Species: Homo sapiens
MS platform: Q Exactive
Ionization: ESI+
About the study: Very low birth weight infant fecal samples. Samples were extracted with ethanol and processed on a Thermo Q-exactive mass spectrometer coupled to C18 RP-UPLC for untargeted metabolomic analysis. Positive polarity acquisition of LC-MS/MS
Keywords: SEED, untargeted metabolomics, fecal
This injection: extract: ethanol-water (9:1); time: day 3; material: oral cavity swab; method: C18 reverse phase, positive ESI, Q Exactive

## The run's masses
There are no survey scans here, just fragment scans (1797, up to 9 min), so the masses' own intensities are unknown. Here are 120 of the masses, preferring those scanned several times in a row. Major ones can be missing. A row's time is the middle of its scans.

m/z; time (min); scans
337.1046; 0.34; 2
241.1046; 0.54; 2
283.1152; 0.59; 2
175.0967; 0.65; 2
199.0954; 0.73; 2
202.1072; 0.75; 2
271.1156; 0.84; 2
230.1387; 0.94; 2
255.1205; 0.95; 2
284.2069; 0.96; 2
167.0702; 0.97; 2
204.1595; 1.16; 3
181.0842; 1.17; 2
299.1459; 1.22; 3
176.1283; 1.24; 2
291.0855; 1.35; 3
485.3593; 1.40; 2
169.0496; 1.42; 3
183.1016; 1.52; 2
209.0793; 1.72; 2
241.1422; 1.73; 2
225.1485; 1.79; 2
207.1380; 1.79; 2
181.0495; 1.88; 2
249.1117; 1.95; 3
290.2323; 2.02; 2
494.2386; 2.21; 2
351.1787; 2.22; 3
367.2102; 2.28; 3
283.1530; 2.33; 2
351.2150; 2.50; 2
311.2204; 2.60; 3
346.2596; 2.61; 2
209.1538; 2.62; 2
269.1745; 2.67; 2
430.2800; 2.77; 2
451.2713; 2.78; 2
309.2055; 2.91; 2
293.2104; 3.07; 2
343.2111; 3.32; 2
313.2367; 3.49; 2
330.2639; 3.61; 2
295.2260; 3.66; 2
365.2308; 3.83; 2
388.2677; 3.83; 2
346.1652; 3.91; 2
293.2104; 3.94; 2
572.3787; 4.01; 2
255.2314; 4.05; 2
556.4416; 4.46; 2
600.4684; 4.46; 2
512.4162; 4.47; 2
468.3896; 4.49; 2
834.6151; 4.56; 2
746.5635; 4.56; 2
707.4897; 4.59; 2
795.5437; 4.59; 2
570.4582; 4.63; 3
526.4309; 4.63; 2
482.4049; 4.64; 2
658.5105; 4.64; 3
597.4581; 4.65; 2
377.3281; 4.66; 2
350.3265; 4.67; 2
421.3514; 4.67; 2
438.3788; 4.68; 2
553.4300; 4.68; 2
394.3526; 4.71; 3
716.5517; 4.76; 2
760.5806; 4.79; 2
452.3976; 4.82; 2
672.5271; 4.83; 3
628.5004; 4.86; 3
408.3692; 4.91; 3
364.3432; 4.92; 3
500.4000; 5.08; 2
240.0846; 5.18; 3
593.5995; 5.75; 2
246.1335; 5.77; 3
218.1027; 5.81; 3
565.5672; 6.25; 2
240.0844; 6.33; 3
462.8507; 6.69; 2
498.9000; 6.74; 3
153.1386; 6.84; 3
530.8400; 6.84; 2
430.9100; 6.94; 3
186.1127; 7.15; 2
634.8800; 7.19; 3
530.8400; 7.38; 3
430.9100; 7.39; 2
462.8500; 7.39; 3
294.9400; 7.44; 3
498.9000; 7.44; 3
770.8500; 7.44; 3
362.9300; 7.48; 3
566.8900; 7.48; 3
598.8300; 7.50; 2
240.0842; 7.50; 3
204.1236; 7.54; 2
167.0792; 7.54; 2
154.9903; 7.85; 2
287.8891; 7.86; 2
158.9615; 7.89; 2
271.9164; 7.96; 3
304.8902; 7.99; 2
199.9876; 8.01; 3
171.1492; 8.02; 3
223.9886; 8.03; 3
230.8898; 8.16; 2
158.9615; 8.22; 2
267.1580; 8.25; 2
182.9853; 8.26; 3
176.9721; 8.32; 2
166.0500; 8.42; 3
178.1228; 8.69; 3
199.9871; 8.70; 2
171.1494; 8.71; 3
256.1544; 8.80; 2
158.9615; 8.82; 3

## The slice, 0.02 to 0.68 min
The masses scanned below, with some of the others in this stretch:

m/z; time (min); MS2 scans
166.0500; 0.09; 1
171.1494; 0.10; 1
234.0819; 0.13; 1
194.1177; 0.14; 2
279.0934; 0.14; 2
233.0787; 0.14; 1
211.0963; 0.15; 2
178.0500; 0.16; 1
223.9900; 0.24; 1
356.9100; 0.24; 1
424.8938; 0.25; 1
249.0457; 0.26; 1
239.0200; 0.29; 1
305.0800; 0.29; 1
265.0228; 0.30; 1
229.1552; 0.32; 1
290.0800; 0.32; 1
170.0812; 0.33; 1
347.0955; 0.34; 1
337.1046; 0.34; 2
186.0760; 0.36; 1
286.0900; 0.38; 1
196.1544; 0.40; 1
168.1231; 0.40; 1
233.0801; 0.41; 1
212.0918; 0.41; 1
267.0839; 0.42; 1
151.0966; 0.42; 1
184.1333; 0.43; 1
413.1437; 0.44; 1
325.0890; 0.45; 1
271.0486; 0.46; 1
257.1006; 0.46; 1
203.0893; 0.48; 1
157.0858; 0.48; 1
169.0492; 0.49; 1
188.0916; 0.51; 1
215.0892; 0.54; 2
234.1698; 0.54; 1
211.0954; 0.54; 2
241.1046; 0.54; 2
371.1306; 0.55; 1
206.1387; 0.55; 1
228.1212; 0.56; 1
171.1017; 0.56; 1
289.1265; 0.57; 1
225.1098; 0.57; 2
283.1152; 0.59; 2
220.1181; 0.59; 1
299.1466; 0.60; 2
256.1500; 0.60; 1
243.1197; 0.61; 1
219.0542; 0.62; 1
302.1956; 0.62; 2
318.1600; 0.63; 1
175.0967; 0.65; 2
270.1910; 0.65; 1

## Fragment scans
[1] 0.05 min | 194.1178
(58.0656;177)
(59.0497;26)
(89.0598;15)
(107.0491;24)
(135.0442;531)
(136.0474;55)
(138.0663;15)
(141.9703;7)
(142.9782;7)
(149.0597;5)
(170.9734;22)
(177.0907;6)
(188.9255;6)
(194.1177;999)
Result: Tentatively (4-carboxyphenyl)methyl-trimethylazanium, C[N+](C)(C)Cc1ccc(C(=O)O)cc1 or a related isomer (C11H16NO2, [M]+).
Candidates for C11H16NO2 [M]+, with the chance of each:
- (4-carboxyphenyl)methyl-trimethylazanium, C[N+](C)(C)Cc1ccc(C(=O)O)cc1 39%
- (3-carboxyphenyl)methyl-trimethylazanium, C[N+](C)(C)Cc1cccc(C(=O)O)c1 6%
- none of these 55%
Peaks:
- 58.0656 C3H8N+
- 59.0497 C3H7O+
- 107.0491 C7H7O+ loss of C4H9NO
- 135.0442 C8H7O2+ loss of C3H9N
- 194.1177 precursor

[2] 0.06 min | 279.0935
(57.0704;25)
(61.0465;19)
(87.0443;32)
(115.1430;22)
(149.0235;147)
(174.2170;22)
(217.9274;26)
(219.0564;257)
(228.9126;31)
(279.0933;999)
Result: Composition C18H16OP+; not identified further.

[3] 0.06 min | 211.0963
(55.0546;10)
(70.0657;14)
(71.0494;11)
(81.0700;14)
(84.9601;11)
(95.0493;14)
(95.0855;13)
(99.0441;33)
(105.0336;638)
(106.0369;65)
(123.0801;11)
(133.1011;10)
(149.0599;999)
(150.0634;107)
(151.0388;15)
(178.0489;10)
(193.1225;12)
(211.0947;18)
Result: Tentatively 2-(2-Hydroxyethoxy)ethyl benzoate, O=C(OCCOCCO)c1ccccc1 or a related isomer (C11H14O4, [M+H]+). Likely class: Benzene and substituted derivatives.
Candidates for C11H14O4 [M+H]+, with the chance of each:
- 2-(2-Hydroxyethoxy)ethyl benzoate, O=C(OCCOCCO)c1ccccc1 44%
- none of these 56%
Peaks:
- 105.0336 C7H5O+
- 149.0599 C9H9O2+ loss of C2H6O2
- 211.0947 precursor

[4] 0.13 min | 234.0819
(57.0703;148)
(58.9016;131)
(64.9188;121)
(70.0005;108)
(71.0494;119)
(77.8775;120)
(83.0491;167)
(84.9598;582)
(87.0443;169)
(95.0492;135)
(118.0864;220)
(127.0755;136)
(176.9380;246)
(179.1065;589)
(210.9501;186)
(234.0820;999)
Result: Low-mass fragments fit 57.0703 C4H9+.

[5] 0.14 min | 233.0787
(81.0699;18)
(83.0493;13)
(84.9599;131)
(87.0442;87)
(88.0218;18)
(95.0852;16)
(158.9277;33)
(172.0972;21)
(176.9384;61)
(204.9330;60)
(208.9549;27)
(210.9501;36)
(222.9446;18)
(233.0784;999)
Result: Likely inorganic or metal-containing ion. A better scan would help confirm this.

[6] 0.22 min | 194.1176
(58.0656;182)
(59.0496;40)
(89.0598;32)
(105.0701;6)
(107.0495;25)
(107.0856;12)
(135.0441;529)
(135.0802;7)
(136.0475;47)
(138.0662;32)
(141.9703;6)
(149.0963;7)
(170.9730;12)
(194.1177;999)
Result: Tentatively (4-carboxyphenyl)methyl-trimethylazanium, C[N+](C)(C)Cc1ccc(C(=O)O)cc1 or a related isomer (C11H16NO2, [M]+).
Candidates for C11H16NO2 [M]+, with the chance of each:
- (4-carboxyphenyl)methyl-trimethylazanium, C[N+](C)(C)Cc1ccc(C(=O)O)cc1 39%
- (3-carboxyphenyl)methyl-trimethylazanium, C[N+](C)(C)Cc1cccc(C(=O)O)c1 6%
- none of these 55%
Peaks:
- 58.0656 C3H8N+
- 59.0496 C3H7O+
- 107.0495 C7H7O+ loss of C4H9NO
- 135.0441 C8H7O2+ loss of C3H9N
- 194.1177 precursor

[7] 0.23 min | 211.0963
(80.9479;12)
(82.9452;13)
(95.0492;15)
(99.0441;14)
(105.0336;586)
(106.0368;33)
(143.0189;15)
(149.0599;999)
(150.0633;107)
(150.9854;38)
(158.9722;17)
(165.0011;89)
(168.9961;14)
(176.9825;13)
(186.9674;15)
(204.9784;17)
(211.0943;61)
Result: Tentatively 2-(2-Hydroxyethoxy)ethyl benzoate, O=C(OCCOCCO)c1ccccc1 or a related isomer (C11H14O4, [M+H]+). Likely class: Benzene and substituted derivatives.
Candidates for C11H14O4 [M+H]+, with the chance of each:
- 2-(2-Hydroxyethoxy)ethyl benzoate, O=C(OCCOCCO)c1ccccc1 44%
- none of these 56%
Peaks:
- 105.0336 C7H5O+
- 149.0599 C9H9O2+ loss of C2H6O2
- 211.0943 precursor

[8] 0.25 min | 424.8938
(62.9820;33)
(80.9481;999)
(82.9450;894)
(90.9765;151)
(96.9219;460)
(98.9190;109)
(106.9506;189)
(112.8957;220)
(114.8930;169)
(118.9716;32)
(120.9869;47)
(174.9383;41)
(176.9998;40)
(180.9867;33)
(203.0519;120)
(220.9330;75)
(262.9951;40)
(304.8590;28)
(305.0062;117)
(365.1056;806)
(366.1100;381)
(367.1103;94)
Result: Likely inorganic or metal-containing ion.

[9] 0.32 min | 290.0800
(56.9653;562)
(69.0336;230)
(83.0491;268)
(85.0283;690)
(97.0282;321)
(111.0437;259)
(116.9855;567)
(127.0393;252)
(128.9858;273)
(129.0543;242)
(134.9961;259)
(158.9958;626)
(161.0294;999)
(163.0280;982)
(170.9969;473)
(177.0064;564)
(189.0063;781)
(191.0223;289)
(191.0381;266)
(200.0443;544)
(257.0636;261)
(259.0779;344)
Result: Low-mass fragments fit 127.0393 C6H7O3+, 85.0283 C4H5O2+, 83.0491 C5H7O+, 69.0336 C4H5O+.

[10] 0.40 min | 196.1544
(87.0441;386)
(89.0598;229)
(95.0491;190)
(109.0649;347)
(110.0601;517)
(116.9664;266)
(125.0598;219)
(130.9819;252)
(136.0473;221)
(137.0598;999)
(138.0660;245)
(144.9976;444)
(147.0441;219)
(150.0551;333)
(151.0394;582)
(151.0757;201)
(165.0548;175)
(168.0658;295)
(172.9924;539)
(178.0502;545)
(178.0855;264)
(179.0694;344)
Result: Composition C8H22NO4+; not identified further. A better scan would help confirm this. Some main peaks are unassigned, so the spectrum may be mixed.

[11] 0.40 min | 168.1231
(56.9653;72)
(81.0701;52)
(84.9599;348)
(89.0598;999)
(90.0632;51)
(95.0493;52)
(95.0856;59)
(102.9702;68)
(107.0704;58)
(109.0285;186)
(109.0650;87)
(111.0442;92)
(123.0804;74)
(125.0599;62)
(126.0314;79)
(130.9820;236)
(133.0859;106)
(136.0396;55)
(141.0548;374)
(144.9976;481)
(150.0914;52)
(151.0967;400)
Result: Tentatively Triethylene glycol, OCCOCCOCCO (C6H14O4, [M+NH4]+).

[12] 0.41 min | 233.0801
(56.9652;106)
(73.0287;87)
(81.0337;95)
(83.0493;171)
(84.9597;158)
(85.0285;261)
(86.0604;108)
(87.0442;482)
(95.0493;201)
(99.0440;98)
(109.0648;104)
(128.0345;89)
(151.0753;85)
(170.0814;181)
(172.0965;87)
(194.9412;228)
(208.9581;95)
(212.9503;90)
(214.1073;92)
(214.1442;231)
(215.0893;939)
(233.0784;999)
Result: Low-mass fragments fit 170.0814 C8H12NO3+, 109.0648 C7H9O+, 99.0440 C5H7O2+, 95.0493 C6H7O+, 87.0442 C4H7O2+, 86.0604 C4H8NO+, 85.0285 C4H5O2+, 83.0493 C5H7O+, 81.0337 C5H5O+, 73.0287 C3H5O2+.

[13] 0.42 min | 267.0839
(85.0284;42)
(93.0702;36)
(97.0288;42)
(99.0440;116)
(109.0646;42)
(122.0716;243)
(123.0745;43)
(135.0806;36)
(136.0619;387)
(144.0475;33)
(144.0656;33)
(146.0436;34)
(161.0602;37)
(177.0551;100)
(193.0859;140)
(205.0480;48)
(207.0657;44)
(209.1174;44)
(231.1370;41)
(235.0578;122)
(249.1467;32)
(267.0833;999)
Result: Best ion formula, uncertain: C11H16NaO6+. A better scan would help confirm this.

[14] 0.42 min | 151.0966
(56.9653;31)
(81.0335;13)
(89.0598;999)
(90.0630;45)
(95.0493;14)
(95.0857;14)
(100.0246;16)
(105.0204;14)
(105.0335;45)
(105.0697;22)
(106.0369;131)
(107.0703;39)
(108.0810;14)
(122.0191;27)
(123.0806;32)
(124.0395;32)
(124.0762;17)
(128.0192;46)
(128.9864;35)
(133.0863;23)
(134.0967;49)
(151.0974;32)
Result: Comes out with scan 11, and the two masses fit one molecule, C6H14O4, as [M+NH4]+ there and [M+H]+ here. That would make the ion C6H15O4+.
Candidates for C6H14O4 [M+H]+, with the chance of each:
- Triethylene glycol, OCCOCCOCCO 42%
- none of these 58%
Peaks:
- 89.0598 C4H9O2+ loss of C2H6O2
- 151.0974 precursor

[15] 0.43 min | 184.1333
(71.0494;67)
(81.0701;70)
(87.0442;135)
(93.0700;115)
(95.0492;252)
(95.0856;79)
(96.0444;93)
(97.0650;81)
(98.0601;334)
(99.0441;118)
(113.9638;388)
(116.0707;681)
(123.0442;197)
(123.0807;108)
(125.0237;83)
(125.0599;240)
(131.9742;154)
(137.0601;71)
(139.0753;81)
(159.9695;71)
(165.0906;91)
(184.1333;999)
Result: Ion C10H18NO2+, likely [M+H]+ of C10H17NO2; structure open.
Peaks:
- 71.0494 C4H7O+
- 81.0701 C6H9+
- 87.0442 C4H7O2+ loss of C6H11N
- 93.0700 C7H9+ loss of C3H9NO2
- 95.0492 C6H7O+ loss of C4H11NO
- 95.0856 C7H11+ loss of C3H7NO2
- 96.0444 C5H6NO+ loss of C5H12O
- 97.0650 C6H9O+ loss of C4H9NO
- 98.0601 C5H8NO+ loss of C5H10O
- 99.0441 C5H7O2+ loss of C5H11N
- 116.0707 C5H10NO2+ loss of C5H8
- 123.0807 C8H11O+ loss of C2H7NO
- 125.0599 C7H9O2+ loss of C3H9N
- 139.0753 C8H11O2+ loss of C2H7N
- 184.1333 precursor

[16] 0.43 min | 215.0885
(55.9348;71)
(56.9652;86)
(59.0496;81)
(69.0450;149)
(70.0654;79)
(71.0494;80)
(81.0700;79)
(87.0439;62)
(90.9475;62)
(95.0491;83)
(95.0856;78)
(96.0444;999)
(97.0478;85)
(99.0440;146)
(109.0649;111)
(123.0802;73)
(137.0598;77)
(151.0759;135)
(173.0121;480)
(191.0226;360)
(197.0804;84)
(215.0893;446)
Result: Best ion formula, uncertain: C8H16NaO5+. This ion alone may not settle the call. Some main peaks are unassigned, so the spectrum may be mixed.

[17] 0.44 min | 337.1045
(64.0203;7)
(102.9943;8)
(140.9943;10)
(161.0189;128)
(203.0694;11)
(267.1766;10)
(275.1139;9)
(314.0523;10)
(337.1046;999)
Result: Best ion formula, uncertain: C18H18NaO5+.

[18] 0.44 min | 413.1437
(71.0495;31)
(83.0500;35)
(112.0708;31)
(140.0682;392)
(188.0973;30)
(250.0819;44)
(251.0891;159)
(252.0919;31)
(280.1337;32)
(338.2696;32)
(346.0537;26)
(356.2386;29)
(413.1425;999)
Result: Best ion formula, uncertain: C17H26NaO10+. A better scan would help confirm this.

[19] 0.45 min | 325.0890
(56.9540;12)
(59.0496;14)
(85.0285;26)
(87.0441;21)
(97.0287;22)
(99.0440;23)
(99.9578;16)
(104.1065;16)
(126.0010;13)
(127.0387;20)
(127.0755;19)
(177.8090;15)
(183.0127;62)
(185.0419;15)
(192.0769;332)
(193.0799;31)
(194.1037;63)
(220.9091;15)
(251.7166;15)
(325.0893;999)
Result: Best ion formula, uncertain: C13H18NaO8+. A better scan would help confirm this.

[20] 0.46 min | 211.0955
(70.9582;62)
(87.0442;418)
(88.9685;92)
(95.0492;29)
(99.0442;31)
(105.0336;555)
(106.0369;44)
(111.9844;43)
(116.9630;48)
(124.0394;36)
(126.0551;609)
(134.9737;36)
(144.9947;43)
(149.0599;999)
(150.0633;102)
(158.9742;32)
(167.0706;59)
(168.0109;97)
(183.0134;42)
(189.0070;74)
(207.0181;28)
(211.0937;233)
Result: Best ion formula, uncertain: C11H15O4+. A better scan would help confirm this.
Candidates for C11H14O4 [M+H]+, with the chance of each:
- 2-(2-Hydroxyethoxy)ethyl benzoate, O=C(OCCOCCO)c1ccccc1 30%
- none of these 70%
Peaks:
- 87.0442 C4H7O2+
- 105.0336 C7H5O+
- 149.0599 C9H9O2+ loss of C2H6O2
- 167.0706 C9H11O3+ loss of C2H4O

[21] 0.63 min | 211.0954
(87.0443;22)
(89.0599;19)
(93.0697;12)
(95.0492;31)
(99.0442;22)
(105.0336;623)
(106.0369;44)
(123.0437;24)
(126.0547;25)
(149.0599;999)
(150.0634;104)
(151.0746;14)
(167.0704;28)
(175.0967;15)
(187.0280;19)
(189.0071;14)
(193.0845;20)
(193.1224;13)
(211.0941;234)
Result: Tentatively 2-(2-Hydroxyethoxy)ethyl benzoate, O=C(OCCOCCO)c1ccccc1 or a related isomer (C11H14O4, [M+H]+).
Candidates for C11H14O4 [M+H]+, with the chance of each:
- 2-(2-Hydroxyethoxy)ethyl benzoate, O=C(OCCOCCO)c1ccccc1 44%
- none of these 56%
Peaks:
- 105.0336 C7H5O+
- 149.0599 C9H9O2+ loss of C2H6O2
- 211.0941 precursor

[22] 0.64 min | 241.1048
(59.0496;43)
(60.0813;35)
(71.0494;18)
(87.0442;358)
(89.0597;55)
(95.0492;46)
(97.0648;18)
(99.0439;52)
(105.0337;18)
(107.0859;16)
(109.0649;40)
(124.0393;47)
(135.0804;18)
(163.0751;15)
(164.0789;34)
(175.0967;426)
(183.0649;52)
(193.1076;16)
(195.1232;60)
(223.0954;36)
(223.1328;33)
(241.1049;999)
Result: Best ion formula, uncertain: C10H18NaO5+. This ion alone may not settle the call.
Peaks:
- 59.0496 C3H7O+
- 71.0494 C4H7O+
- 87.0442 C4H7O2+
- 89.0597 C4H9O2+
- 95.0492 C6H7O+
- 97.0648 C6H9O+
- 99.0439 C5H7O2+
- 105.0337 C7H5O+
- 109.0649 C7H9O+
- 135.0804 C9H11O+
- 175.0967 C8H15O4+ loss of C2H3NaO
- 241.1049 precursor

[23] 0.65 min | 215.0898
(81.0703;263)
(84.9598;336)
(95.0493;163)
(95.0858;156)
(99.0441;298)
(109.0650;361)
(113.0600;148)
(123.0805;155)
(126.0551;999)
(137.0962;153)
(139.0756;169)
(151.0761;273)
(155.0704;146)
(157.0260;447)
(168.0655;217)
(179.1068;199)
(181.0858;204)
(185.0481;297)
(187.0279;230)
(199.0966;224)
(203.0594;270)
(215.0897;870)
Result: Low-mass fragments fit 155.0704 C8H11O3+, 137.0962 C9H13O+, 123.0805 C8H11O+, 113.0600 C6H9O2+, 109.0650 C7H9O+, 99.0441 C5H7O2+, 95.0858 C7H11+, 95.0493 C6H7O+, 81.0703 C6H9+.

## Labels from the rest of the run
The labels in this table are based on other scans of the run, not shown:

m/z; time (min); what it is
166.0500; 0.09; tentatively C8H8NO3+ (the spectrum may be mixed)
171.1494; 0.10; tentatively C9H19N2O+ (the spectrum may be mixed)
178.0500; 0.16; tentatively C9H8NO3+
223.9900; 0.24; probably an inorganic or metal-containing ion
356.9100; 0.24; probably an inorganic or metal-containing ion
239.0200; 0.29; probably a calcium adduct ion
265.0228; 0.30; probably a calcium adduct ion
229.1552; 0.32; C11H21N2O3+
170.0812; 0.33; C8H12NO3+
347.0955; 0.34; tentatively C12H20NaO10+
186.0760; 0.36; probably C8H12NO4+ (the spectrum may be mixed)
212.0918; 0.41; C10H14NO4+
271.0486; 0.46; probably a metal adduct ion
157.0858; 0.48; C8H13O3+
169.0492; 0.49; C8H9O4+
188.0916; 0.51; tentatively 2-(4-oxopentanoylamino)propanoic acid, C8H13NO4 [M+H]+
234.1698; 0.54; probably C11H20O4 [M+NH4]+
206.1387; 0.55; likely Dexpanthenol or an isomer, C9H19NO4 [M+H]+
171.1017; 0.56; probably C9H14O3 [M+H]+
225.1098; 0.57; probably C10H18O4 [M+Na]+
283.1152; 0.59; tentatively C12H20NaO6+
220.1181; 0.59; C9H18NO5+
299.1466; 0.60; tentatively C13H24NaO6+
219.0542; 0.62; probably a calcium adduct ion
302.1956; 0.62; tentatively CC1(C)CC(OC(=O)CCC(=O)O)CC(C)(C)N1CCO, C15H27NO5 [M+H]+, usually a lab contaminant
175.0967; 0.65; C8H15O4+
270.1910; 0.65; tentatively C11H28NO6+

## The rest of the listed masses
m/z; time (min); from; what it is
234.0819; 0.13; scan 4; not assigned
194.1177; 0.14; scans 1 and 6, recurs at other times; tentatively (4-carboxyphenyl)methyl-trimethylazanium or an isomer, C11H16NO2 [M]+, usually a lab contaminant (perhaps background, or a peak's tail)
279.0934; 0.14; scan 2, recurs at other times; probably C18H16OP+ (perhaps background, or a peak's tail)
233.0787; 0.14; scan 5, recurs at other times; probably an inorganic or metal-containing ion (perhaps background, or a peak's tail)
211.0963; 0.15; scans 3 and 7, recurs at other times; tentatively 2-(2-Hydroxyethoxy)ethyl benzoate or an isomer, C11H14O4 [M+H]+, usually a lab contaminant (perhaps background, or a peak's tail)
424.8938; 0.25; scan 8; probably an inorganic or metal-containing ion
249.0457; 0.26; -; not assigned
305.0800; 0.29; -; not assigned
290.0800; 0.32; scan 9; not assigned
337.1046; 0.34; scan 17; tentatively C18H18NaO5+
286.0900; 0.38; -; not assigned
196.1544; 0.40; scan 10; probably C8H22NO4+ (the spectrum may be mixed)
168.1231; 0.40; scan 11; tentatively Triethylene glycol, C6H14O4 [M+NH4]+, usually a lab contaminant
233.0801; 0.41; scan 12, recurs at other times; not assigned (perhaps background, or a peak's tail)
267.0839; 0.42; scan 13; tentatively C11H16NaO6+
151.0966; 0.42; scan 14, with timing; probably [M+H]+ of the molecule that gives 168.1231 (tentatively Triethylene glycol), usually a lab contaminant
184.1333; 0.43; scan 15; probably C10H17NO2 [M+H]+
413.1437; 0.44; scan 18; tentatively C17H26NaO10+
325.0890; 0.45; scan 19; tentatively C13H18NaO8+
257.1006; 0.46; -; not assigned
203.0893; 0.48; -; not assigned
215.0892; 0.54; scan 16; tentatively C8H16NaO5+ (the spectrum may be mixed)
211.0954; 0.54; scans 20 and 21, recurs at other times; tentatively 2-(2-Hydroxyethoxy)ethyl benzoate or an isomer, C11H14O4 [M+H]+, usually a lab contaminant (perhaps background, or a peak's tail)
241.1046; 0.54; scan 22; tentatively C10H18NaO5+
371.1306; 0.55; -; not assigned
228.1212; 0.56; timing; probably [M+Na]+ of the molecule that gives 206.1387 (likely Dexpanthenol or an isomer)
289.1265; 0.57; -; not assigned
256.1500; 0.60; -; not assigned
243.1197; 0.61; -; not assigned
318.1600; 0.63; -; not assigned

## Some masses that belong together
- At 0.40 min, 2 masses probably come from one molecule, tentatively Triethylene glycol (C6H14O4), usually a lab contaminant: 168.1231 [M+NH4]+ and 151.0966 [M+H]+.
- At 0.55 min, 2 masses probably come from one molecule, likely Dexpanthenol or an isomer (C9H19NO4): 206.1387 [M+H]+ and 228.1212 [M+Na]+.